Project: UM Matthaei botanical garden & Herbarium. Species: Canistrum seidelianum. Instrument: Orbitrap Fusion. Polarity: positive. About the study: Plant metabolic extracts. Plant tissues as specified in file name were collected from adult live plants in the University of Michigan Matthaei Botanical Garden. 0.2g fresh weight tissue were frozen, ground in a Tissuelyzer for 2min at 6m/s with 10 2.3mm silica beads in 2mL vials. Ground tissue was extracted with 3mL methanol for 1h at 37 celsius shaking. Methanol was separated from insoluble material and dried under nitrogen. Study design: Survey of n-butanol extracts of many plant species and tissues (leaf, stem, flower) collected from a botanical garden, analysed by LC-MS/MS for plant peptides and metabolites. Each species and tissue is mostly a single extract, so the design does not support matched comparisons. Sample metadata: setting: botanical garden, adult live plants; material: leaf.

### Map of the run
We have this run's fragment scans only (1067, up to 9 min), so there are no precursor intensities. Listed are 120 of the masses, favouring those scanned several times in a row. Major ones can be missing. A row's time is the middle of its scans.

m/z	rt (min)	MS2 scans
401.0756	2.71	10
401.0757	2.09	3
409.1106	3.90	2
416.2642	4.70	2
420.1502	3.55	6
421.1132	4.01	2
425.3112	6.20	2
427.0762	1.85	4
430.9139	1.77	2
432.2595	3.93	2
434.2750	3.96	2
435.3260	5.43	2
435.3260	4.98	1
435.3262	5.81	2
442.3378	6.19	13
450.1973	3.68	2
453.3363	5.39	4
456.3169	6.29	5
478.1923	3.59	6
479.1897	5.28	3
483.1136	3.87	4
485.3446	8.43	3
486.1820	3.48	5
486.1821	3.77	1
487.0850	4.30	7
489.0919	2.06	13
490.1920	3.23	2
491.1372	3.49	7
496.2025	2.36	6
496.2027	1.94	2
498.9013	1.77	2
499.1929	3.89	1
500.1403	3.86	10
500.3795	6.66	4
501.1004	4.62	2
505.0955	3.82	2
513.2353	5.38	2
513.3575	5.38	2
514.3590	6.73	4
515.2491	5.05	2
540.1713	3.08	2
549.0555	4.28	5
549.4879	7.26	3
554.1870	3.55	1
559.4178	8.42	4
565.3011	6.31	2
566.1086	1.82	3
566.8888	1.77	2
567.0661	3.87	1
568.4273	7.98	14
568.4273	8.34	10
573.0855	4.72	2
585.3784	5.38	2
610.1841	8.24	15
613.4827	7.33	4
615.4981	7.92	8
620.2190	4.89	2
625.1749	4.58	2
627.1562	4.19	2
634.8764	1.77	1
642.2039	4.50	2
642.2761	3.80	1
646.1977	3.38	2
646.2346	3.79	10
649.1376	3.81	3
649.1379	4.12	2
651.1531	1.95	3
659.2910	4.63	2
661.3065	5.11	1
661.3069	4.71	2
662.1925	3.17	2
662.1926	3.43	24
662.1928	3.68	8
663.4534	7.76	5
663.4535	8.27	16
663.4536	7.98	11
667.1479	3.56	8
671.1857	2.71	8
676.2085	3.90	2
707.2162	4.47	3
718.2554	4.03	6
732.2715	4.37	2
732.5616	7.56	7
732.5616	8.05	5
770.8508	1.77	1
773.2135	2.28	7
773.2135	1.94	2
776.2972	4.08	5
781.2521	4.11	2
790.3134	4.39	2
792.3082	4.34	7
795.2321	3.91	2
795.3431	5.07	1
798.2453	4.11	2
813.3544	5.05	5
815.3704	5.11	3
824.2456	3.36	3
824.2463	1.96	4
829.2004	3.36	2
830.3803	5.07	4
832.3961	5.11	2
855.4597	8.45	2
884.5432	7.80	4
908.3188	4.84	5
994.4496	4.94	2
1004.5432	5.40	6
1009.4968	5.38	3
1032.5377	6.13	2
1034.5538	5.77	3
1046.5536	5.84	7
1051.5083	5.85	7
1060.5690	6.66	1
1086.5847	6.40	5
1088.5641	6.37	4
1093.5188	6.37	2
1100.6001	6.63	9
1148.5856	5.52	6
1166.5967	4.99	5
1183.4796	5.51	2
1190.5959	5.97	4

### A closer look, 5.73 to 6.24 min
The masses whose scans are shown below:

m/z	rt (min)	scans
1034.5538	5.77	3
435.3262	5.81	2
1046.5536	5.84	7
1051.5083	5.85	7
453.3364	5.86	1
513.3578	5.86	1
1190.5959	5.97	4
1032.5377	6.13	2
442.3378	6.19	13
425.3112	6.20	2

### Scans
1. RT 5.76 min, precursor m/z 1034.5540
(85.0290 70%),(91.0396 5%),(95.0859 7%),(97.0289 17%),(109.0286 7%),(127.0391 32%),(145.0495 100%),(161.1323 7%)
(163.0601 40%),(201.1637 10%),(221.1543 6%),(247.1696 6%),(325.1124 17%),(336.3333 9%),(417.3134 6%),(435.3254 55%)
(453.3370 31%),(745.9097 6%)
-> Ion C50H84NO21+, likely [M+NH4]+ of C50H80O21; structure open. Estimated probability 0.97.
Annotated peaks: m/z 85.0290 C4H5O2+; m/z 91.0396 C3H7O3+; m/z 95.0859 C7H11+; m/z 97.0289 C5H5O2+; m/z 109.0286 C6H5O2+; m/z 127.0391 C6H7O3+; m/z 145.0495 C6H9O4+; m/z 161.1323 C12H17+; m/z 163.0601 C6H11O5+; m/z 201.1637 C15H21+; m/z 221.1543 C14H21O2+; m/z 247.1696 C16H23O2+; m/z 325.1124 C12H21O10+; m/z 417.3134 C30H41O+; m/z 435.3254 C30H43O2+; m/z 453.3370 C30H45O3+

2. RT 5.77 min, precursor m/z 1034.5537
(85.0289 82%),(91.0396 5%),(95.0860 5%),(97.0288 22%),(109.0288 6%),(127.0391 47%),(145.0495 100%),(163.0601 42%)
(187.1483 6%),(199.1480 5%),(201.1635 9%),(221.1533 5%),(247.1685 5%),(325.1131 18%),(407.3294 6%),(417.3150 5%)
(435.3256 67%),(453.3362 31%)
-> Ion C50H84NO21+, likely [M+NH4]+ of C50H80O21; structure open. Estimated probability 0.98.
Annotated peaks: m/z 85.0289 C4H5O2+; m/z 91.0396 C3H7O3+; m/z 95.0860 C7H11+; m/z 97.0288 C5H5O2+; m/z 109.0288 C6H5O2+; m/z 127.0391 C6H7O3+; m/z 145.0495 C6H9O4+; m/z 163.0601 C6H11O5+; m/z 187.1483 C14H19+; m/z 199.1480 C15H19+; m/z 201.1635 C15H21+; m/z 221.1533 C14H21O2+; m/z 247.1685 C16H23O2+; m/z 325.1131 C12H21O10+; m/z 407.3294 C29H43O+; m/z 417.3150 C30H41O+; m/z 435.3256 C30H43O2+; m/z 453.3362 C30H45O3+

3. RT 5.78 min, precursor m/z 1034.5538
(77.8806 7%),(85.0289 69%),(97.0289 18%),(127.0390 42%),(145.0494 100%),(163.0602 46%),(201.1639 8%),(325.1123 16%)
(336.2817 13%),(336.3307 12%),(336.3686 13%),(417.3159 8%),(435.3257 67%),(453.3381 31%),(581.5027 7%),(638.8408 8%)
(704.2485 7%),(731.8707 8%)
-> Ion C50H84NO21+, likely [M+NH4]+ of C50H80O21; structure open. Estimated probability 0.94.
Annotated peaks: m/z 85.0289 C4H5O2+; m/z 97.0289 C5H5O2+; m/z 127.0390 C6H7O3+; m/z 145.0494 C6H9O4+; m/z 163.0602 C6H11O5+; m/z 201.1639 C15H21+; m/z 325.1123 C12H21O10+; m/z 336.2817 C25H36+•; m/z 417.3159 C30H41O+; m/z 435.3257 C30H43O2+; m/z 453.3381 C30H45O3+

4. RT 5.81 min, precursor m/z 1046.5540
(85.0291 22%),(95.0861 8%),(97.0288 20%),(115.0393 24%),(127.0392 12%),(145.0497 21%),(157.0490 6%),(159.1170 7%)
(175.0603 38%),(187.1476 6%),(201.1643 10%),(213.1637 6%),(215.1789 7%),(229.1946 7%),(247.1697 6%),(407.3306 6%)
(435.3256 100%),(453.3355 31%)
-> Ion C51H84NO21+, likely [M+NH4]+ of C51H80O21; structure open. Estimated probability 0.97. Likely class: Steroids and steroid derivatives.
Annotated peaks: m/z 85.0291 C4H5O2+; m/z 95.0861 C7H11+; m/z 97.0288 C5H5O2+; m/z 115.0393 C5H7O3+; m/z 127.0392 C6H7O3+; m/z 145.0497 C6H9O4+; m/z 157.0490 C7H9O4+; m/z 159.1170 C12H15+; m/z 175.0603 C7H11O5+; m/z 187.1476 C14H19+; m/z 201.1643 C15H21+; m/z 213.1637 C16H21+; m/z 215.1789 C16H23+; m/z 229.1946 C17H25+; m/z 247.1697 C16H23O2+; m/z 407.3306 C29H43O+; m/z 435.3256 C30H43O2+; m/z 453.3355 C30H45O3+

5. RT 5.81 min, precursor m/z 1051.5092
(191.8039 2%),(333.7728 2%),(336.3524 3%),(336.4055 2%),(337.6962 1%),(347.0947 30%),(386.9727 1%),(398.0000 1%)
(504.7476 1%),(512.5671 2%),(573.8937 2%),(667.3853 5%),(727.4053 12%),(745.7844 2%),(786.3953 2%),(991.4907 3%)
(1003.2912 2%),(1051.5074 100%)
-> Elutes with scan 4, and together they fit one molecule, C51H80O21, as [M+NH4]+ there and [M+Na]+ here. The ion is then C51H80NaO21+.
Ranked candidates for C51H80O21 [M+Na]+: C=C1CCC2(C(=O)OC3OC(COC4OC(CO)C(O)C(O)C4O)C(O)C(O)C3O)CCC3(C)C(=CCC4C5(C)CCC(OC6OCC(O)C(OC7OCC(O)C(O)C7O)C6O)C(C)(C)C5CCC43C)C2C1 14%; not listed 86%
Annotated peaks: m/z 347.0947 C12H20NaO10+; m/z 1051.5074 C51H80NaO21+ precursor

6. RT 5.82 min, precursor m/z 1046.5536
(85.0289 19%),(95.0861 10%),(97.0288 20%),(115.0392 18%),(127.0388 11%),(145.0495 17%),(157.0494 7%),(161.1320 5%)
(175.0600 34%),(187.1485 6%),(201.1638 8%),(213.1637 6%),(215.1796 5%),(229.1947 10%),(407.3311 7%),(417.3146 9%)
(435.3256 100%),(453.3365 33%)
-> Ion C51H84NO21+, likely [M+NH4]+ of C51H80O21; structure open. Estimated probability 0.98. Likely class: Steroids and steroid derivatives.
Annotated peaks: m/z 85.0289 C4H5O2+; m/z 95.0861 C7H11+; m/z 97.0288 C5H5O2+; m/z 115.0392 C5H7O3+; m/z 127.0388 C6H7O3+; m/z 145.0495 C6H9O4+; m/z 157.0494 C7H9O4+; m/z 161.1320 C12H17+; m/z 175.0600 C7H11O5+; m/z 187.1485 C14H19+; m/z 201.1638 C15H21+; m/z 213.1637 C16H21+; m/z 215.1796 C16H23+; m/z 229.1947 C17H25+; m/z 407.3311 C29H43O+; m/z 417.3146 C30H41O+; m/z 435.3256 C30H43O2+; m/z 453.3365 C30H45O3+

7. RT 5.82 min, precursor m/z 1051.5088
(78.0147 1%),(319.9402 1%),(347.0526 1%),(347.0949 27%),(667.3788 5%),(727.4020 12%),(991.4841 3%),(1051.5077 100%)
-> Elutes with scan 4, and together they fit one molecule, C51H80O21, as [M+NH4]+ there and [M+Na]+ here. So this ion is probably C51H80NaO21+.
Annotated peaks: m/z 347.0526 C18H12NaO6+; m/z 347.0949 C12H20NaO10+; m/z 727.4020 C39H60NaO11+; m/z 991.4841 C49H76NaO19+ (loss of C2H4O2); m/z 1051.5077 C51H80NaO21+ precursor

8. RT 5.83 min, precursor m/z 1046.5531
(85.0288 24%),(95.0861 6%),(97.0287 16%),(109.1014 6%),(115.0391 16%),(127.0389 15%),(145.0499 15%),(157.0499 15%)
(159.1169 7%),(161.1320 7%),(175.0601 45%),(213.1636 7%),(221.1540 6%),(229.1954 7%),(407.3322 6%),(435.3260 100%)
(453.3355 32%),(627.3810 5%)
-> Ion C51H84NO21+, likely [M+NH4]+ of C51H80O21; structure open. Estimated probability 0.98. Likely class: Steroids and steroid derivatives.
Annotated peaks: m/z 85.0288 C4H5O2+; m/z 95.0861 C7H11+; m/z 97.0287 C5H5O2+; m/z 109.1014 C8H13+; m/z 115.0391 C5H7O3+; m/z 127.0389 C6H7O3+; m/z 145.0499 C6H9O4+; m/z 157.0499 C7H9O4+; m/z 159.1169 C12H15+; m/z 161.1320 C12H17+; m/z 175.0601 C7H11O5+; m/z 213.1636 C16H21+; m/z 221.1540 C14H21O2+; m/z 229.1954 C17H25+; m/z 407.3322 C29H43O+; m/z 435.3260 C30H43O2+; m/z 453.3355 C30H45O3+

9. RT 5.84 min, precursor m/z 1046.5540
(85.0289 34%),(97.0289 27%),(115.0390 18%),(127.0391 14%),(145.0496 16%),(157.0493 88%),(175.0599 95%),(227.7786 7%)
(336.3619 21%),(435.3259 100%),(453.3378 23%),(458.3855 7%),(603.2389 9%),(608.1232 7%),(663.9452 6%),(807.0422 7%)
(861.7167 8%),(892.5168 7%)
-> Ion formula C51H84NO21+; adduct and structure open. Estimated probability 0.98. Likely class: Steroids and steroid derivatives.
Annotated peaks: m/z 85.0289 C4H5O2+; m/z 97.0289 C5H5O2+; m/z 115.0390 C5H7O3+; m/z 127.0391 C6H7O3+; m/z 145.0496 C6H9O4+; m/z 157.0493 C7H9O4+; m/z 175.0599 C7H11O5+; m/z 336.3619 C23H46N+; m/z 435.3259 C30H43O2+; m/z 453.3378 C30H45O3+; m/z 458.3855 C26H52NO5+

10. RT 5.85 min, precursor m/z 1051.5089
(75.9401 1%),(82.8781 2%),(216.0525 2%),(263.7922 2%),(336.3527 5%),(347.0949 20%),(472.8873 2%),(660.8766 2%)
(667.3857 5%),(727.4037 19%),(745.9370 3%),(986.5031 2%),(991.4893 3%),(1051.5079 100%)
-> Comes out with scan 4, and the two masses fit one molecule, C51H80O21, as [M+NH4]+ there and [M+Na]+ here. That would make the ion C51H80NaO21+.
Annotated peaks: m/z 347.0949 C12H20NaO10+; m/z 727.4037 C39H60NaO11+; m/z 991.4893 C49H76NaO19+ (loss of C2H4O2); m/z 1051.5079 C51H80NaO21+ precursor

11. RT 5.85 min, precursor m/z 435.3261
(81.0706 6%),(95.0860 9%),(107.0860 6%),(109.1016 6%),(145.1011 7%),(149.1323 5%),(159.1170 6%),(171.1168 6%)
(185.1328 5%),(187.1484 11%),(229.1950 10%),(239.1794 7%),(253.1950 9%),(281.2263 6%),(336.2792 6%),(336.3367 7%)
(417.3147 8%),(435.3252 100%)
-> Ion formula C30H43O2+; adduct and structure open. Estimated probability 1.00.
Annotated peaks: m/z 81.0706 C6H9+; m/z 95.0860 C7H11+; m/z 107.0860 C8H11+; m/z 109.1016 C8H13+; m/z 145.1011 C11H13+; m/z 149.1323 C11H17+; m/z 159.1170 C12H15+; m/z 171.1168 C13H15+; m/z 185.1328 C14H17+; m/z 187.1484 C14H19+; m/z 229.1950 C17H25+; m/z 239.1794 C18H23+ (loss of C12H20O2); m/z 253.1950 C19H25+ (loss of C11H18O2); m/z 281.2263 C21H29+ (loss of C9H14O2); m/z 417.3147 C30H41O+ (loss of H2O); m/z 435.3252 C30H43O2+ precursor

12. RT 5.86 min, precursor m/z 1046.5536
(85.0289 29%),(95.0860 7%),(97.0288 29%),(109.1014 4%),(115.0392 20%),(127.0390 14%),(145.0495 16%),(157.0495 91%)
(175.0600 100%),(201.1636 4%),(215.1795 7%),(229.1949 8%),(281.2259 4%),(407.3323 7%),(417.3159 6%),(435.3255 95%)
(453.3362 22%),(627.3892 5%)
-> Ion C51H84NO21+, likely [M+NH4]+ of C51H80O21; structure open. Estimated probability 0.98. Likely class: Steroids and steroid derivatives.
Annotated peaks: m/z 85.0289 C4H5O2+; m/z 95.0860 C7H11+; m/z 97.0288 C5H5O2+; m/z 109.1014 C8H13+; m/z 115.0392 C5H7O3+; m/z 127.0390 C6H7O3+; m/z 145.0495 C6H9O4+; m/z 157.0495 C7H9O4+; m/z 175.0600 C7H11O5+; m/z 201.1636 C15H21+; m/z 215.1795 C16H23+; m/z 229.1949 C17H25+; m/z 281.2259 C21H29+; m/z 407.3323 C29H43O+; m/z 417.3159 C30H41O+; m/z 435.3255 C30H43O2+; m/z 453.3362 C30H45O3+; m/z 627.3892 C37H55O8+

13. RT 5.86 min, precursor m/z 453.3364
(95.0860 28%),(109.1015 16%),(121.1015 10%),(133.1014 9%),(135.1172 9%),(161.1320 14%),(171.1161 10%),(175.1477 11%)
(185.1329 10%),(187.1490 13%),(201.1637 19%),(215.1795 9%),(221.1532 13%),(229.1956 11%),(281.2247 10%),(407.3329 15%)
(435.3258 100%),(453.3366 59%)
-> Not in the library, but it fragments like Betulonic acid (C=C(C)C1CCC2(C(=O)O)CCC3(C)C(CCC4C5(C)CCC(=O)C(C)(C)C5CCC43C)C12) offset by -2.0157 = -H2. Likely C30H44O3, observed as [M+H]+. The scaffold is a hypothesis.
Annotated peaks: m/z 95.0860 C7H11+; m/z 109.1015 C8H13+; m/z 121.1015 C9H13+; m/z 133.1014 C10H13+; m/z 135.1172 C10H15+; m/z 161.1320 C12H17+; m/z 171.1161 C13H15+; m/z 175.1477 C13H19+; m/z 185.1329 C14H17+; m/z 187.1490 C14H19+; m/z 201.1637 C15H21+; m/z 215.1795 C16H23+; m/z 407.3329 C29H43O+ (loss of CH2O2); m/z 435.3258 C30H43O2+ (loss of H2O); m/z 453.3366 C30H45O3+ precursor

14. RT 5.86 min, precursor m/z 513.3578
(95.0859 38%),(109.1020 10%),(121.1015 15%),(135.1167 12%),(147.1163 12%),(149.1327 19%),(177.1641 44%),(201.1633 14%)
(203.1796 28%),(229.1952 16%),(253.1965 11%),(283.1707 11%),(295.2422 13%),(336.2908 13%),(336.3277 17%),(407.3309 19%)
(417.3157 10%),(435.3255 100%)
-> Ion formula C32H49O5+; adduct and structure open. Estimated probability 1.00.
Annotated peaks: m/z 95.0859 C7H11+; m/z 109.1020 C8H13+; m/z 121.1015 C9H13+; m/z 135.1167 C10H15+; m/z 147.1163 C11H15+; m/z 149.1327 C11H17+; m/z 177.1641 C13H21+; m/z 201.1633 C15H21+; m/z 203.1796 C15H23+; m/z 229.1952 C17H25+; m/z 253.1965 C19H25+; m/z 283.1707 C19H23O2+; m/z 295.2422 C22H31+; m/z 407.3309 C29H43O+ (loss of C3H6O4); m/z 417.3157 C30H41O+; m/z 435.3255 C30H43O2+ (loss of C2H6O3)

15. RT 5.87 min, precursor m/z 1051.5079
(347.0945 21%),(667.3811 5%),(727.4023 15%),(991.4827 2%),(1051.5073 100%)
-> Comes out with scan 4, and the two masses fit one molecule, C51H80O21, as [M+NH4]+ there and [M+Na]+ here. So this ion is probably C51H80NaO21+.
Annotated peaks: m/z 347.0945 C12H20NaO10+; m/z 667.3811 C37H56NaO9+; m/z 727.4023 C39H60NaO11+; m/z 1051.5073 C51H80NaO21+ precursor

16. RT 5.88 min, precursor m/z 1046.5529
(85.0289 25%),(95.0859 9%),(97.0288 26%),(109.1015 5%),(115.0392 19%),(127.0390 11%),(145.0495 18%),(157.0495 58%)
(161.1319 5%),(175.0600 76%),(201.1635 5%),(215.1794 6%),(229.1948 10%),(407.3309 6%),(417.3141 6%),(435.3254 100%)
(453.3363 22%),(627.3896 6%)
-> Ion C51H84NO21+, likely [M+NH4]+ of C51H80O21; structure open. Estimated probability 0.98. Likely class: Steroids and steroid derivatives.
Annotated peaks: m/z 85.0289 C4H5O2+; m/z 95.0859 C7H11+; m/z 97.0288 C5H5O2+; m/z 109.1015 C8H13+; m/z 115.0392 C5H7O3+; m/z 127.0390 C6H7O3+; m/z 145.0495 C6H9O4+; m/z 157.0495 C7H9O4+; m/z 161.1319 C12H17+; m/z 175.0600 C7H11O5+; m/z 201.1635 C15H21+; m/z 215.1794 C16H23+; m/z 229.1948 C17H25+; m/z 407.3309 C29H43O+; m/z 417.3141 C30H41O+; m/z 435.3254 C30H43O2+; m/z 453.3363 C30H45O3+; m/z 627.3896 C37H55O8+

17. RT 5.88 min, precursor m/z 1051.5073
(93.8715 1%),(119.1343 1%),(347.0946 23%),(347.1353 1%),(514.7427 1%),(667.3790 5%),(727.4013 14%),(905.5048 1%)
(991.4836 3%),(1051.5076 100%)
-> Elutes with scan 4, and together they fit one molecule, C51H80O21, as [M+NH4]+ there and [M+Na]+ here. So this ion is probably C51H80NaO21+.
Annotated peaks: m/z 347.0946 C12H20NaO10+; m/z 347.1353 C15H23O9+; m/z 667.3790 C37H56NaO9+; m/z 727.4013 C39H60NaO11+; m/z 991.4836 C49H76NaO19+ (loss of C2H4O2); m/z 1051.5076 C51H80NaO21+ precursor

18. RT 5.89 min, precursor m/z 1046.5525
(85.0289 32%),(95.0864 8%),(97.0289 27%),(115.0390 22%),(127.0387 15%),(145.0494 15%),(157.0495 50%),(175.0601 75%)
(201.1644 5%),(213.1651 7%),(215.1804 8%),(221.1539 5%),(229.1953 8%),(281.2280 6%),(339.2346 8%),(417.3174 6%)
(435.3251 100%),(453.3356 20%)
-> Ion C51H84NO21+, likely [M+NH4]+ of C51H80O21; structure open. Estimated probability 0.98. Likely class: Steroids and steroid derivatives.
Annotated peaks: m/z 85.0289 C4H5O2+; m/z 95.0864 C7H11+; m/z 97.0289 C5H5O2+; m/z 115.0390 C5H7O3+; m/z 127.0387 C6H7O3+; m/z 145.0494 C6H9O4+; m/z 157.0495 C7H9O4+; m/z 175.0601 C7H11O5+; m/z 201.1644 C15H21+; m/z 213.1651 C16H21+; m/z 215.1804 C16H23+; m/z 221.1539 C14H21O2+; m/z 229.1953 C17H25+; m/z 281.2280 C21H29+; m/z 417.3174 C30H41O+; m/z 435.3251 C30H43O2+; m/z 453.3356 C30H45O3+

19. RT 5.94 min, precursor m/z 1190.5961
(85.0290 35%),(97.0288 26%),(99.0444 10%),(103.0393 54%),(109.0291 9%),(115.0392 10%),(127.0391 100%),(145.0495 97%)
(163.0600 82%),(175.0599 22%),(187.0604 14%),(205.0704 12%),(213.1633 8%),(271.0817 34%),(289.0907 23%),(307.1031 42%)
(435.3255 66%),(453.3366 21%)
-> Ion C57H92NO25+, likely [M+NH4]+ of C57H88O25; structure open. Estimated probability 0.95.
Annotated peaks: m/z 85.0290 C4H5O2+; m/z 97.0288 C5H5O2+; m/z 99.0444 C5H7O2+; m/z 103.0393 C4H7O3+; m/z 109.0291 C6H5O2+; m/z 115.0392 C5H7O3+; m/z 127.0391 C6H7O3+; m/z 145.0495 C6H9O4+; m/z 163.0600 C6H11O5+; m/z 175.0599 C7H11O5+; m/z 187.0604 C8H11O5+; m/z 205.0704 C8H13O6+; m/z 213.1633 C16H21+; m/z 271.0817 C12H15O7+; m/z 289.0907 C12H17O8+; m/z 307.1031 C12H19O9+; m/z 435.3255 C30H43O2+; m/z 453.3366 C30H45O3+

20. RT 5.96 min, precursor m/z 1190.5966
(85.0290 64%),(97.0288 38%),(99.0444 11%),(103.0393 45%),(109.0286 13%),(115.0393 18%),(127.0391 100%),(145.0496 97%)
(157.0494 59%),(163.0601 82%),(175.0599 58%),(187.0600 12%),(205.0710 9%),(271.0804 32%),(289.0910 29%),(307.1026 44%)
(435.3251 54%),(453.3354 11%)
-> Ion C57H92NO25+, likely [M+NH4]+ of C57H88O25; structure open. Estimated probability 0.96.
Annotated peaks: m/z 85.0290 C4H5O2+; m/z 97.0288 C5H5O2+; m/z 99.0444 C5H7O2+; m/z 103.0393 C4H7O3+; m/z 109.0286 C6H5O2+; m/z 115.0393 C5H7O3+; m/z 127.0391 C6H7O3+; m/z 145.0496 C6H9O4+; m/z 157.0494 C7H9O4+; m/z 163.0601 C6H11O5+; m/z 175.0599 C7H11O5+; m/z 187.0600 C8H11O5+; m/z 205.0710 C8H13O6+; m/z 271.0804 C12H15O7+; m/z 289.0910 C12H17O8+; m/z 307.1026 C12H19O9+; m/z 435.3251 C30H43O2+; m/z 453.3354 C30H45O3+

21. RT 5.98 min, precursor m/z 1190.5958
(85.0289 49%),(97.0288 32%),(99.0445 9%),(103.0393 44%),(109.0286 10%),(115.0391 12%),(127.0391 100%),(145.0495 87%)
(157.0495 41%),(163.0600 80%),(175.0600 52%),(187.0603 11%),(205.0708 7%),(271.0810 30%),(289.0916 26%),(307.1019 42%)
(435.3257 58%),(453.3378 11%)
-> Ion C57H92NO25+, likely [M+NH4]+ of C57H88O25; structure open. Estimated probability 0.96.
Annotated peaks: m/z 85.0289 C4H5O2+; m/z 97.0288 C5H5O2+; m/z 99.0445 C5H7O2+; m/z 103.0393 C4H7O3+; m/z 109.0286 C6H5O2+; m/z 115.0391 C5H7O3+; m/z 127.0391 C6H7O3+; m/z 145.0495 C6H9O4+; m/z 157.0495 C7H9O4+; m/z 163.0600 C6H11O5+; m/z 175.0600 C7H11O5+; m/z 187.0603 C8H11O5+; m/z 205.0708 C8H13O6+; m/z 271.0810 C12H15O7+; m/z 289.0916 C12H17O8+; m/z 307.1019 C12H19O9+; m/z 435.3257 C30H43O2+; m/z 453.3378 C30H45O3+

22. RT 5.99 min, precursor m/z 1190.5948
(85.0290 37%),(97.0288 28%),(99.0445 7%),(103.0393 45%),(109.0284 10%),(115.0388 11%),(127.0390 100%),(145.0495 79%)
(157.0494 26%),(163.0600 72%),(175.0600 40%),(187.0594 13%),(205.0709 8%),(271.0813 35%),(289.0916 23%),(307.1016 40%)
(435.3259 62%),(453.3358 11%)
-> Ion C57H92NO25+, likely [M+NH4]+ of C57H88O25; structure open. Estimated probability 0.96.
Annotated peaks: m/z 85.0290 C4H5O2+; m/z 97.0288 C5H5O2+; m/z 99.0445 C5H7O2+; m/z 103.0393 C4H7O3+; m/z 109.0284 C6H5O2+; m/z 115.0388 C5H7O3+; m/z 127.0390 C6H7O3+; m/z 145.0495 C6H9O4+; m/z 157.0494 C7H9O4+; m/z 163.0600 C6H11O5+; m/z 175.0600 C7H11O5+; m/z 187.0594 C8H11O5+; m/z 205.0709 C8H13O6+; m/z 271.0813 C12H15O7+; m/z 289.0916 C12H17O8+; m/z 307.1016 C12H19O9+; m/z 435.3259 C30H43O2+; m/z 453.3358 C30H45O3+

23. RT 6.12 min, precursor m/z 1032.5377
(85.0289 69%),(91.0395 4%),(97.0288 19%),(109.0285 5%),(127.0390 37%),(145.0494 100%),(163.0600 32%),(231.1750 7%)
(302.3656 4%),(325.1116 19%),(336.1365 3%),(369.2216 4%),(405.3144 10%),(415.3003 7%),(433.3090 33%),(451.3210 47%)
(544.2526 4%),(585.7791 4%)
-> Ion C50H82NO21+, likely [M+NH4]+ of C50H78O21; structure open. Estimated probability 0.98. Likely class: Prenol lipids.
Annotated peaks: m/z 85.0289 C4H5O2+; m/z 91.0395 C3H7O3+; m/z 97.0288 C5H5O2+; m/z 109.0285 C6H5O2+; m/z 127.0390 C6H7O3+; m/z 145.0494 C6H9O4+; m/z 163.0600 C6H11O5+; m/z 231.1750 C16H23O+; m/z 325.1116 C12H21O10+; m/z 405.3144 C29H41O+; m/z 415.3003 C30H39O+; m/z 433.3090 C30H41O2+; m/z 451.3210 C30H43O3+

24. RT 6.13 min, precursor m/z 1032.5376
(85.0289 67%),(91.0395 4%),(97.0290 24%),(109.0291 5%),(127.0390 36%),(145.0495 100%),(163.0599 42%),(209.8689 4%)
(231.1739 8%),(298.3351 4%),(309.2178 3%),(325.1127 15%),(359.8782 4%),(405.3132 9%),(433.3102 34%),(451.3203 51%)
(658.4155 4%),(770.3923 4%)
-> Ion C50H82NO21+, likely [M+NH4]+ of C50H78O21; structure open. Estimated probability 0.97. Likely class: Prenol lipids.
Annotated peaks: m/z 85.0289 C4H5O2+; m/z 97.0290 C5H5O2+; m/z 109.0291 C6H5O2+; m/z 127.0390 C6H7O3+; m/z 145.0495 C6H9O4+; m/z 163.0599 C6H11O5+; m/z 231.1739 C16H23O+; m/z 325.1127 C12H21O10+; m/z 433.3102 C30H41O2+; m/z 451.3203 C30H43O3+

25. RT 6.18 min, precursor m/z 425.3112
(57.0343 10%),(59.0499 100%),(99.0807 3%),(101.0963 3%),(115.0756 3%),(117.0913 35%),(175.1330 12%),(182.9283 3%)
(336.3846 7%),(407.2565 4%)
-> [M+H]+ of PPG (7) (C21H44O8); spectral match. C(C)(COC(C)COC(C)CO)OCC(C)OCC(C)OCC(C)OCC(C)O. (Organic oxygen compounds > Organooxygen compounds).
Annotated peaks: m/z 57.0343 C3H5O+; m/z 59.0499 C3H7O+; m/z 99.0807 C6H11O+; m/z 115.0756 C6H11O2+; m/z 117.0913 C6H13O2+; m/z 175.1330 C9H19O3+

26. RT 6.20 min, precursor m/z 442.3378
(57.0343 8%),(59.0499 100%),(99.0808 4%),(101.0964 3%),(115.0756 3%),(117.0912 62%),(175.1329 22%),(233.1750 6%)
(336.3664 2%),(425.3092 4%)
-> Appears at about the same time as scan 25, and the two masses fit one molecule, C21H44O8, as [M+H]+ there and [M+NH4]+ here. Likely PPG (7), CC(O)COC(C)COC(C)COC(C)COC(C)COC(C)COC(C)CO (C21H44O8, [M+NH4]+). Estimated probability 0.86. Likely class: Organooxygen compounds.
Ranked candidates for C21H44O8 [M+NH4]+: PPG (7), CC(O)COC(C)COC(C)COC(C)COC(C)COC(C)COC(C)CO 86%; CC(O)COCC(C)OCC(C)OCC(C)OCC(C)OCC(C)OCC(C)O 3%; not listed 11%
Annotated peaks: m/z 57.0343 C3H5O+; m/z 59.0499 C3H7O+; m/z 117.0912 C6H13O2+; m/z 175.1329 C9H19O3+; m/z 233.1750 C12H25O4+

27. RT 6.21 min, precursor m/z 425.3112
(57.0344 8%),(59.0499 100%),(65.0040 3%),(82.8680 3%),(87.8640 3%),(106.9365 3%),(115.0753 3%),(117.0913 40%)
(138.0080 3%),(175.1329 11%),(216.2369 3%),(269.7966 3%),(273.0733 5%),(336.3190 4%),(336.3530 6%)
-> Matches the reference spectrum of PPG (7). Formula C21H44O8, ion [M+H]+, structure CC(O)COC(C)COC(C)COC(C)COC(C)COC(C)COC(C)CO. No standard was run, so an isomer is possible. (Organooxygen compounds).
Annotated peaks: m/z 57.0344 C3H5O+; m/z 59.0499 C3H7O+; m/z 115.0753 C6H11O2+; m/z 117.0913 C6H13O2+; m/z 175.1329 C9H19O3+

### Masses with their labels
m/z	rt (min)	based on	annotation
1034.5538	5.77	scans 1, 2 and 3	probably C50H80O21 [M+NH4]+
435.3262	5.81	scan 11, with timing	probably [M+H-H2O]+ of the molecule that gives 453.3364 (C30H44O3)
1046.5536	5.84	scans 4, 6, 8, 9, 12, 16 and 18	probably C51H80O21 [M+NH4]+
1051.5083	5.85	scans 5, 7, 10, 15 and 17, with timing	probably [M+Na]+ of the molecule that gives 1046.5536 (C51H80O21)
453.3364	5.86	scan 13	probably C30H44O3 [M+H]+
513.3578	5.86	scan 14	C32H49O5+
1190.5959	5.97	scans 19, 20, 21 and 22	probably C57H88O25 [M+NH4]+
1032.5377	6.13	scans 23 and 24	probably C50H78O21 [M+NH4]+
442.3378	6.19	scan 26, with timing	probably [M+NH4]+ of the molecule that gives 425.3112 (putatively PPG (7)), usually a lab contaminant
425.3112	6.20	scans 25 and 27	putatively PPG (7), C21H44O8 [M+H]+, usually a lab contaminant

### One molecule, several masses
- At 5.84 min, 2 masses probably come from one molecule, C51H80O21: 1046.5536 [M+NH4]+ and 1051.5083 [M+Na]+.
- At 5.86 min, 2 masses probably come from one molecule, C30H44O3: 453.3364 [M+H]+ and 435.3262 [M+H-H2O]+.
- At 6.20 min, 2 masses probably come from one molecule, putatively PPG (7) (C21H44O8), usually a lab contaminant: 425.3112 [M+H]+ and 442.3378 [M+NH4]+.